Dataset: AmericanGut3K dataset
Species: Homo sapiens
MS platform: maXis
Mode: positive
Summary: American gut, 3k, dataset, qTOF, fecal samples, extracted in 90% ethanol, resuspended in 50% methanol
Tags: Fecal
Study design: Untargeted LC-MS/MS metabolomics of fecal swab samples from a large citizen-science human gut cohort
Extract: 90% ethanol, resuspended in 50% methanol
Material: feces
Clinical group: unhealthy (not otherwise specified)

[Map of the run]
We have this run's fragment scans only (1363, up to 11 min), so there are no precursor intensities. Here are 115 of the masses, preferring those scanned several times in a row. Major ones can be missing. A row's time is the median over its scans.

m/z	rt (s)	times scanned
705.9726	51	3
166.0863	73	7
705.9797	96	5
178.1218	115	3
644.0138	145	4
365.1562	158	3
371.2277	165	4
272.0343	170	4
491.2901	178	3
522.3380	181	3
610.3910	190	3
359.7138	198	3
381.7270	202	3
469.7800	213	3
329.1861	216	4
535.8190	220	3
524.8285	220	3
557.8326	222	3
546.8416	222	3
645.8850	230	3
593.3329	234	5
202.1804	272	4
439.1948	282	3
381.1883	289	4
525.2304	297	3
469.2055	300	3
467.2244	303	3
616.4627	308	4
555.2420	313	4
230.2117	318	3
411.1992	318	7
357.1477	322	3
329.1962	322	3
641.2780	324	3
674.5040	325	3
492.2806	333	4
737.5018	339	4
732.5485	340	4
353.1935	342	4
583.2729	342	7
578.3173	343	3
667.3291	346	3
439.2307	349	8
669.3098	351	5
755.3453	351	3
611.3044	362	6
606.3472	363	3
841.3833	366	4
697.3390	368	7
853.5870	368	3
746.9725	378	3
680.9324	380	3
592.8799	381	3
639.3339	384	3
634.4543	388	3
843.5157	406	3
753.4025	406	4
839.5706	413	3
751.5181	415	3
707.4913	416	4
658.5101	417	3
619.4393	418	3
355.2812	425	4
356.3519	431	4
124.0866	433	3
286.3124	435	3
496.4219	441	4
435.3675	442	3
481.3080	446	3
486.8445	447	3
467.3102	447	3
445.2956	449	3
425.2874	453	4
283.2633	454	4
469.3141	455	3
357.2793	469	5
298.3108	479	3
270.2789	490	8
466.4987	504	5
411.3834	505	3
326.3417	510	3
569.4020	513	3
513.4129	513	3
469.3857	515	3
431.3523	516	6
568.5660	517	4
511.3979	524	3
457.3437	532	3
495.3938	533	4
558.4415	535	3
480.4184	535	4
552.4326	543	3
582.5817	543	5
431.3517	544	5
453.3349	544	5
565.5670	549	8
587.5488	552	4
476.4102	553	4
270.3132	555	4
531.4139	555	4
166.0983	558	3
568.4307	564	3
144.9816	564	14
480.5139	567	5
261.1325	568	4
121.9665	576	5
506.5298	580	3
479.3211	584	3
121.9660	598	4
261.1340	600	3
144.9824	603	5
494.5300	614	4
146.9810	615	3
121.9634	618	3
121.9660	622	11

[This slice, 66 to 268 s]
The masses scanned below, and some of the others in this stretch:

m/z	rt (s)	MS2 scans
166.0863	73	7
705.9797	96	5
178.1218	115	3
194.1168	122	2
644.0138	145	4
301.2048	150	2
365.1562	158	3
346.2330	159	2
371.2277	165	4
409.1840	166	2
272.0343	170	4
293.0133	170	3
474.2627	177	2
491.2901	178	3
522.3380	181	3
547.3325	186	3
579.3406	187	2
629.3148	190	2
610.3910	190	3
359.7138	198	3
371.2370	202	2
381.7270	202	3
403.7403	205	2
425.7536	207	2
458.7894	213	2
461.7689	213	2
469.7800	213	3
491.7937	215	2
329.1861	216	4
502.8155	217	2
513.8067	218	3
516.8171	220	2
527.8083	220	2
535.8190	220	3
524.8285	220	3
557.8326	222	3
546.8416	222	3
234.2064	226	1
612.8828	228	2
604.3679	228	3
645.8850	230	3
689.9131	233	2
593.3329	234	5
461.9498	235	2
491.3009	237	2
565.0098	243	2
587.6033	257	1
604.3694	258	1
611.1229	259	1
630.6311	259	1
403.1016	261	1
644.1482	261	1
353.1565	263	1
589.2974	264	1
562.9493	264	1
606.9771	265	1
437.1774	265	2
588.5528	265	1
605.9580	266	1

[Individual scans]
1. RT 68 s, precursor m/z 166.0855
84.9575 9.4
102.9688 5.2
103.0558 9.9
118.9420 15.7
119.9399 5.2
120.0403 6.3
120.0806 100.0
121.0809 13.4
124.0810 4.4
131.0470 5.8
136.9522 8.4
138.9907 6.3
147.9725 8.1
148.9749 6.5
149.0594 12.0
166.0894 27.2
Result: Ion C9H12NO2+, likely [M+H]+ of C9H11NO2; structure open.
Possible structures for C9H11NO2 [M+H]+ (probability): Phenylalanine, NC(Cc1ccccc1)C(=O)O: 21%; something else: 79%
Fragment ions: 149.0594 C9H9O2+ loss of NH3; 120.0806 C8H10N+ loss of CH2O2

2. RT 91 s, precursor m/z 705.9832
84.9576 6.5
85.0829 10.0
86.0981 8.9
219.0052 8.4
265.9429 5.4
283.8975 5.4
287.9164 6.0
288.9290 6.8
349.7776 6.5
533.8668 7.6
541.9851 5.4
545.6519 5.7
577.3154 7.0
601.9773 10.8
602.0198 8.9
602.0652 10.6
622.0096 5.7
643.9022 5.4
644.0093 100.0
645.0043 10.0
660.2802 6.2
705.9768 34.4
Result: C19H22FKNO20S2+ fits the precursor's mass; [M+K]+ of C19H22FNO20S2. Structure not assigned.
Fragment ions: 705.9768 precursor; 645.0043 C18H21FKNO19S+•; 644.0093 C19H22FKO19S+•; 643.9022 C16H12FKNO19S2+; 602.0652 C19H21FNO20+; 602.0198 C17H22FKNO17S+; 533.8668 C10H6FKNO17S2+; 84.9576 H2FS2+

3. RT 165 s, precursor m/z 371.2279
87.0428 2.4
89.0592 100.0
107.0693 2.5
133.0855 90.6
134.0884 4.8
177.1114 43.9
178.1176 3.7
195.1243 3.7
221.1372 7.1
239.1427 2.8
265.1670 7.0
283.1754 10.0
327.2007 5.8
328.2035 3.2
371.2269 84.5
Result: The ion is C16H35O9+.
Fragment ions: 371.2269 precursor; 327.2007 C14H31O8+ loss of C2H4O; 283.1754 C12H27O7+ loss of C4H8O2; 221.1372 C10H21O5+; 133.0855 C6H13O3+; 89.0592 C4H9O2+

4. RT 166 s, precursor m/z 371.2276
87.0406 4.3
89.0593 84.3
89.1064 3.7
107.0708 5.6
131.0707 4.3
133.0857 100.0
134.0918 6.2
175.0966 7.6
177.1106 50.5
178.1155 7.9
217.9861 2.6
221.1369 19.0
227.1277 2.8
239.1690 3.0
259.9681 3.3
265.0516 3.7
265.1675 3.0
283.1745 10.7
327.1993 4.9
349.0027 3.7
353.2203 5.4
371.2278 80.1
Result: The ion is C16H35O9+.
Fragment ions: 371.2278 precursor; 327.1993 C14H31O8+ loss of C2H4O; 283.1745 C12H27O7+ loss of C4H8O2; 221.1369 C10H21O5+; 175.0966 C8H15O4+; 133.0857 C6H13O3+; 131.0707 C6H11O3+; 107.0708 C4H11O3+; 89.0593 C4H9O2+

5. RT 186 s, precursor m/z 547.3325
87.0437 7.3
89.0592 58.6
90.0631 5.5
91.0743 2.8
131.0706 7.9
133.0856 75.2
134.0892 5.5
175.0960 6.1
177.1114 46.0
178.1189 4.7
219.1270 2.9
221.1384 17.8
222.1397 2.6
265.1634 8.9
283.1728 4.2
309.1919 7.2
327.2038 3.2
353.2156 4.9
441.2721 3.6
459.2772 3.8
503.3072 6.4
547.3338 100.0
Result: The ion is C24H51O13+. Likely class: Organooxygen compounds.
Fragment ions: 547.3338 precursor; 503.3072 C22H47O12+ loss of C2H4O; 459.2772 C20H43O11+ loss of C4H8O2; 353.2156 C16H33O8+; 309.1919 C14H29O7+; 283.1728 C12H27O7+; 265.1634 C12H25O6+; 221.1384 C10H21O5+; 175.0960 C8H15O4+; 133.0856 C6H13O3+; 131.0706 C6H11O3+; 89.0592 C4H9O2+; 87.0437 C4H7O2+

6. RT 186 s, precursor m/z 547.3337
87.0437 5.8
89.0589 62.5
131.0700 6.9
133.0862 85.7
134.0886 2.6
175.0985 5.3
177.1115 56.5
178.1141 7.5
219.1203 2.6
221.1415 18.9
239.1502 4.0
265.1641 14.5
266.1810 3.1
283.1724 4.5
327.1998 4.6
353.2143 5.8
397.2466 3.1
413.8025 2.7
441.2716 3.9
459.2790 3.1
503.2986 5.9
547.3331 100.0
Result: The ion is C24H51O13+.
Fragment ions: 547.3331 precursor; 353.2143 C16H33O8+; 327.1998 C14H31O8+; 265.1641 C12H25O6+; 133.0862 C6H13O3+; 131.0700 C6H11O3+; 89.0589 C4H9O2+; 87.0437 C4H7O2+

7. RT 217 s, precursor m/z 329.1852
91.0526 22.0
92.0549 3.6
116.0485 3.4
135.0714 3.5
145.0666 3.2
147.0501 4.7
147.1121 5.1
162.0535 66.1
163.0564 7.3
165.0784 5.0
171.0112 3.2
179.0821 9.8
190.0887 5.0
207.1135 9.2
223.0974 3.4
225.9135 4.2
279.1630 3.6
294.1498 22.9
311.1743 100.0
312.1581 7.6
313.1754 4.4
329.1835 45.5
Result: labetalol, CC(CCc1ccccc1)NCC(O)c1ccc(O)c(C(N)=O)c1; C19H24N2O3, [M+H]+. No standard was run.
Possible structures for C19H24N2O3 [M+H]+ (probability): labetalol, CC(CCc1ccccc1)NCC(O)c1ccc(O)c(C(N)=O)c1: 95%; something else: 5%
Fragment ions: 329.1835 precursor; 312.1581 C19H22NO3+ loss of NH3; 311.1743 C19H23N2O2+ loss of H2O; 294.1498 C19H20NO2+ loss of H2O + NH3; 207.1135 C11H15N2O2+; 179.0821 C9H11N2O2+; 147.1121 C6H15N2O2+

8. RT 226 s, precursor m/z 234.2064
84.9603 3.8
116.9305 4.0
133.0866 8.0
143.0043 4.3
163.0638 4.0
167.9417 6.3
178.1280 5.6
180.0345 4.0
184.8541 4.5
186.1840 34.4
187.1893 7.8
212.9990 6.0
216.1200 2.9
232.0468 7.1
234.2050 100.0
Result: Tentative composition C12H28NO3+.

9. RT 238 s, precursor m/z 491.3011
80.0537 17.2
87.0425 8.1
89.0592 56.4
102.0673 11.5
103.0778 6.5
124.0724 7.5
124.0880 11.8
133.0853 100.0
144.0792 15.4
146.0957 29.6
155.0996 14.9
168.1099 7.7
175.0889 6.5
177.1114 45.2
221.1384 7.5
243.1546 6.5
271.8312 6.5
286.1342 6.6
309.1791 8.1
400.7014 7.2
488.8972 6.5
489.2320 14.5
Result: Tentative composition C28H43O7+. A better scan would help confirm this.

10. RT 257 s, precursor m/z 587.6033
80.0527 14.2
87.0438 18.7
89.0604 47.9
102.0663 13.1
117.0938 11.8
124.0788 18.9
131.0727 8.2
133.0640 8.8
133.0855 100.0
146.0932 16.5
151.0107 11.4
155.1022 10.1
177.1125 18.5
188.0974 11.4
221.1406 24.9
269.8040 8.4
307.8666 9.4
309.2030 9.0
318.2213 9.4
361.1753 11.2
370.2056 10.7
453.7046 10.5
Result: By mass alone: 89.0604 C4H9O2+, 87.0438 C4H7O2+.

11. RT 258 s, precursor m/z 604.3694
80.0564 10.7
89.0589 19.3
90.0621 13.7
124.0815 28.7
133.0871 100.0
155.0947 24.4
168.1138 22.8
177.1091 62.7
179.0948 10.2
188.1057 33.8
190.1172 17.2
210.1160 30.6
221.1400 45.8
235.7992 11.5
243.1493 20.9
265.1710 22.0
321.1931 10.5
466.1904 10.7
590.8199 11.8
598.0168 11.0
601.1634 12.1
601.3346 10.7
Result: Tentative composition C30H54NO11+. A better scan would help confirm this.

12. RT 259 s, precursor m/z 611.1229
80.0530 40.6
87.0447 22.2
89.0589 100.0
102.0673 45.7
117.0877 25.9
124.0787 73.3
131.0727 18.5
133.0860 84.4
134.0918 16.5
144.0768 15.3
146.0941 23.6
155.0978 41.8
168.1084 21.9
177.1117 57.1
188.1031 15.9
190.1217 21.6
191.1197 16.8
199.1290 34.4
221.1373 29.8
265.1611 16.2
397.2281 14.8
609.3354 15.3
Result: By mass alone: 133.0860 C6H13O3+, 89.0589 C4H9O2+, 87.0447 C4H7O2+.

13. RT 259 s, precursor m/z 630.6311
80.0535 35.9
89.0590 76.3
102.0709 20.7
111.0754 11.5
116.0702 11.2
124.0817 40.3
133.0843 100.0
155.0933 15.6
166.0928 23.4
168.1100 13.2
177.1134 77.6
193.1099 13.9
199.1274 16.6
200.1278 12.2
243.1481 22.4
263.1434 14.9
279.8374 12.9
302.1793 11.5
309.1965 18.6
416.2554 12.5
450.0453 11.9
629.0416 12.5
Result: By mass alone: 116.0702 C5H10NO2+, 89.0590 C4H9O2+.

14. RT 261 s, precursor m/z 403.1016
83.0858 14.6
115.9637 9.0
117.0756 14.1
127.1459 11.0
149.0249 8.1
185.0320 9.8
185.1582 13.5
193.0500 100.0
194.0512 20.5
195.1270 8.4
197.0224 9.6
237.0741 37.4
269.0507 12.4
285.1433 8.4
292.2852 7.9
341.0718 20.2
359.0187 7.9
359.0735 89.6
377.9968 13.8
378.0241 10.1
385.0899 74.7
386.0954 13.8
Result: Ion C20H19O9+, likely [M+H]+ of C20H18O9; structure open. A better scan would help confirm this.
Possible structures for C20H18O9 [M+H]+ (probability): O=C(O)c1ccc(C(=O)OCCOC(=O)c2ccc(C(=O)OCCO)cc2)cc1: 22%; O=C(O)c1ccccc1C(=O)OCCOCCOC(=O)c1ccccc1C(=O)O: 19%; O=C(O)c1ccccc1C(=O)OC(=O)c1ccccc1C(=O)OCCOCCO: 3%; something else: 56%
Fragment ions: 385.0899 C20H17O8+ loss of H2O; 359.0735 C18H15O8+ loss of C2H4O; 237.0741 C12H13O5+; 193.0500 C10H9O4+; 83.0858 C6H11+

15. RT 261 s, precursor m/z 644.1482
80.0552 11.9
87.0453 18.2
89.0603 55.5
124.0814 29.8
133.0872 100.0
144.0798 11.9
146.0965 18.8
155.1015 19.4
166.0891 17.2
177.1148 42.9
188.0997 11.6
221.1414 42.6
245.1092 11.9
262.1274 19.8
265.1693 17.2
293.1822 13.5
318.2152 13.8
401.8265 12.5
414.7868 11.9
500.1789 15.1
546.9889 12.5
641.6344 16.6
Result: Tentative composition C26H30NO18+. A better scan would help confirm this.

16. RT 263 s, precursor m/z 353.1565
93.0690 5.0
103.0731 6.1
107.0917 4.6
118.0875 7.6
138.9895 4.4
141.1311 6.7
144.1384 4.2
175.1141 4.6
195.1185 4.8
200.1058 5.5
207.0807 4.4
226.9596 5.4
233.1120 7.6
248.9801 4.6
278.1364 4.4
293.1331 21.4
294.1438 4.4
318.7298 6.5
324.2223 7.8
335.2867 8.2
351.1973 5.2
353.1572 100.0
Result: Tentative composition C16H26NaO7+.

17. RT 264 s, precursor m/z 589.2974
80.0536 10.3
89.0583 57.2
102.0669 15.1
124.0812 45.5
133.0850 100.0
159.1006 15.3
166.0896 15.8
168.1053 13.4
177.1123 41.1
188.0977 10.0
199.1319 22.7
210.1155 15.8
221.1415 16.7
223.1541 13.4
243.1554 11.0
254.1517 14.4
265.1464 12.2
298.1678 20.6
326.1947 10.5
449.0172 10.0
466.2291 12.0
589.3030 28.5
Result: Tentative composition C33H41N4O6+. A better scan would help confirm this.
Fragment ions: 589.3030 precursor; 326.1947 C17H28NO5+; 298.1678 C18H22N2O2+•; 265.1464 C18H19NO+•; 221.1415 C13H19NO2+•; 210.1155 C14H14N2+•; 199.1319 C11H19O3+; 159.1006 C8H15O3+; 102.0669 C3H8N3O+

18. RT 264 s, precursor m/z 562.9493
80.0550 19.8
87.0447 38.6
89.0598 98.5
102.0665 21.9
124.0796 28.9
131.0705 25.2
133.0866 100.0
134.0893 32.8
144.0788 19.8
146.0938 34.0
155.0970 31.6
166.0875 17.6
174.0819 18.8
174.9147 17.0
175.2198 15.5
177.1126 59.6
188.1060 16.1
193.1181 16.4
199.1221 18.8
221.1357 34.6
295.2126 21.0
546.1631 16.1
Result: By mass alone: 133.0866 C6H13O3+, 131.0705 C6H11O3+, 89.0598 C4H9O2+, 87.0447 C4H7O2+.

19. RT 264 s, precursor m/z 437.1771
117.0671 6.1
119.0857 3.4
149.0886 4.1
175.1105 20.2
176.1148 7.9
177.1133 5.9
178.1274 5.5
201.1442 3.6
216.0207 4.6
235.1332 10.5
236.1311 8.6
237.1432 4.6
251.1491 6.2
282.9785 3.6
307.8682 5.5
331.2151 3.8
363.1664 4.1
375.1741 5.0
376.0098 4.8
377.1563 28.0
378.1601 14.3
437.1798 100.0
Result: Tentative composition C20H30NaO9+.

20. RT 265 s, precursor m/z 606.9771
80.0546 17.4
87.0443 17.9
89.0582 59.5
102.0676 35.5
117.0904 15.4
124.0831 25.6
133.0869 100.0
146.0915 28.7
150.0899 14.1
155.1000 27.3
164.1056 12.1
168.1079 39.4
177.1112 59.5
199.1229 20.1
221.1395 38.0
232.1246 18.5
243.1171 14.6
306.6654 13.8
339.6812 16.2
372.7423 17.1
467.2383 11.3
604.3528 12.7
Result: By mass alone: 146.0915 C5H12N3O2+, 87.0443 C4H7O2+.

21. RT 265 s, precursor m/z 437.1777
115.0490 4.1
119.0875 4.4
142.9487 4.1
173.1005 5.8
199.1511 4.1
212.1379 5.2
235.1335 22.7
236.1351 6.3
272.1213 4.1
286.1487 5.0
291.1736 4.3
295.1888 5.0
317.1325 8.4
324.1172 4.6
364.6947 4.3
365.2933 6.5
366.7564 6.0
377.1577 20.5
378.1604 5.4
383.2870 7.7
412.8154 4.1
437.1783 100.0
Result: Tentative composition C20H30NaO9+.

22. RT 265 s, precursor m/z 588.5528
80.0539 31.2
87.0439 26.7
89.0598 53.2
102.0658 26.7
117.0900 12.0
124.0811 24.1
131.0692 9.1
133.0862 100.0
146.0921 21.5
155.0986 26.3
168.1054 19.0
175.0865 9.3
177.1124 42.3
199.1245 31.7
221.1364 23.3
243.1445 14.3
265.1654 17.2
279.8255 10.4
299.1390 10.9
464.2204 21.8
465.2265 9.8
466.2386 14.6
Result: By mass alone: 133.0862 C6H13O3+, 89.0598 C4H9O2+, 87.0439 C4H7O2+.

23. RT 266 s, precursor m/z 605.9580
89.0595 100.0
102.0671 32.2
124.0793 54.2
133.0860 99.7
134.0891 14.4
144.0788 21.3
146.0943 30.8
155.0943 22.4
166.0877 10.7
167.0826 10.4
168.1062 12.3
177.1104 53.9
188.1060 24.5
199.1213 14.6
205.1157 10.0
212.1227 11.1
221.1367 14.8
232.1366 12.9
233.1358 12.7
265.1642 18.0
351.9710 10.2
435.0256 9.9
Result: By mass alone: 133.0860 C6H13O3+, 89.0595 C4H9O2+.

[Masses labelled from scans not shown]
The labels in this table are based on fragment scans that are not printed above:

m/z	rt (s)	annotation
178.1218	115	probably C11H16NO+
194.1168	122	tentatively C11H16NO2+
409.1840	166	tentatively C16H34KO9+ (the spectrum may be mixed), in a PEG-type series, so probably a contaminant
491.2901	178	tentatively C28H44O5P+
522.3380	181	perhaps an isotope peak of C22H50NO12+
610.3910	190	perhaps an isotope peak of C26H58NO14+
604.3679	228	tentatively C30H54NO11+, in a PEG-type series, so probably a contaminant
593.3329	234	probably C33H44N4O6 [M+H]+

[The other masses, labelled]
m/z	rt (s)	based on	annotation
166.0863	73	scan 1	probably C9H11NO2 [M+H]+
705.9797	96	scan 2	probably C19H22FNO20S2 [M+K]+
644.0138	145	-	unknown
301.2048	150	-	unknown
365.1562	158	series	probably a PEG-type polymer or detergent, one of a series 44.026 Da apart in neutral mass
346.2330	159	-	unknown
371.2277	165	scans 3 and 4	C16H35O9+
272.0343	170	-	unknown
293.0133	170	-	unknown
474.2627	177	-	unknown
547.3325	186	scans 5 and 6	C24H51O13+
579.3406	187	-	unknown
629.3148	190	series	probably a PEG-type polymer or detergent, one of a series 44.026 Da apart in neutral mass
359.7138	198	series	probably a PEG-type polymer or detergent, one of a series 44.026 Da apart in neutral mass
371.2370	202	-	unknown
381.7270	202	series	probably a PEG-type polymer or detergent, one of a series 44.026 Da apart in neutral mass
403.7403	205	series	probably a PEG-type polymer or detergent, one of a series 44.026 Da apart in neutral mass
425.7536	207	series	probably a PEG-type polymer or detergent, one of a series 44.026 Da apart in neutral mass
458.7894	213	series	probably a PEG-type polymer or detergent, one of a series 44.026 Da apart in neutral mass
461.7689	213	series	probably a PEG-type polymer or detergent, one of a series 44.026 Da apart in neutral mass
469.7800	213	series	probably a PEG-type polymer or detergent, one of a series 44.026 Da apart in neutral mass
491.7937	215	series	probably a PEG-type polymer or detergent, one of a series 44.026 Da apart in neutral mass
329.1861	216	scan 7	labetalol, C19H24N2O3 [M+H]+
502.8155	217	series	probably a PEG-type polymer or detergent, one of a series 44.026 Da apart in neutral mass
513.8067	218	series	probably a PEG-type polymer or detergent, one of a series 44.026 Da apart in neutral mass
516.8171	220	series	probably a PEG-type polymer or detergent, one of a series 44.026 Da apart in neutral mass
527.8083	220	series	probably a PEG-type polymer or detergent, one of a series 44.026 Da apart in neutral mass
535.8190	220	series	probably a PEG-type polymer or detergent, one of a series 44.026 Da apart in neutral mass
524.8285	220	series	probably a PEG-type polymer or detergent, one of a series 44.026 Da apart in neutral mass
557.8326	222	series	probably a PEG-type polymer or detergent, one of a series 44.026 Da apart in neutral mass
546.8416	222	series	probably a PEG-type polymer or detergent, one of a series 44.026 Da apart in neutral mass
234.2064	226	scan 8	tentatively C12H28NO3+
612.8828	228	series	probably a PEG-type polymer or detergent, one of a series 44.026 Da apart in neutral mass
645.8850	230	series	probably a PEG-type polymer or detergent, one of a series 44.026 Da apart in neutral mass
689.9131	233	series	probably a PEG-type polymer or detergent, one of a series 44.026 Da apart in neutral mass
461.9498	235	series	probably a PEG-type polymer or detergent, one of a series 44.026 Da apart in neutral mass
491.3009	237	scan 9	tentatively C28H43O7+, in a PEG-type series, so probably a contaminant
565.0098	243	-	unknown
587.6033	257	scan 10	unknown
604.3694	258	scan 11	tentatively C30H54NO11+
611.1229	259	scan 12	unknown
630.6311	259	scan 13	unknown
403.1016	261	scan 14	probably C20H18O9 [M+H]+
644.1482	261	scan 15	tentatively C26H30NO18+
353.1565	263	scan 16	tentatively C16H26NaO7+
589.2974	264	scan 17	tentatively C33H41N4O6+
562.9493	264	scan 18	unknown
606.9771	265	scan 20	unknown
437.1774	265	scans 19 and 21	tentatively C20H30NaO9+
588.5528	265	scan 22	unknown
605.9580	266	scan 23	unknown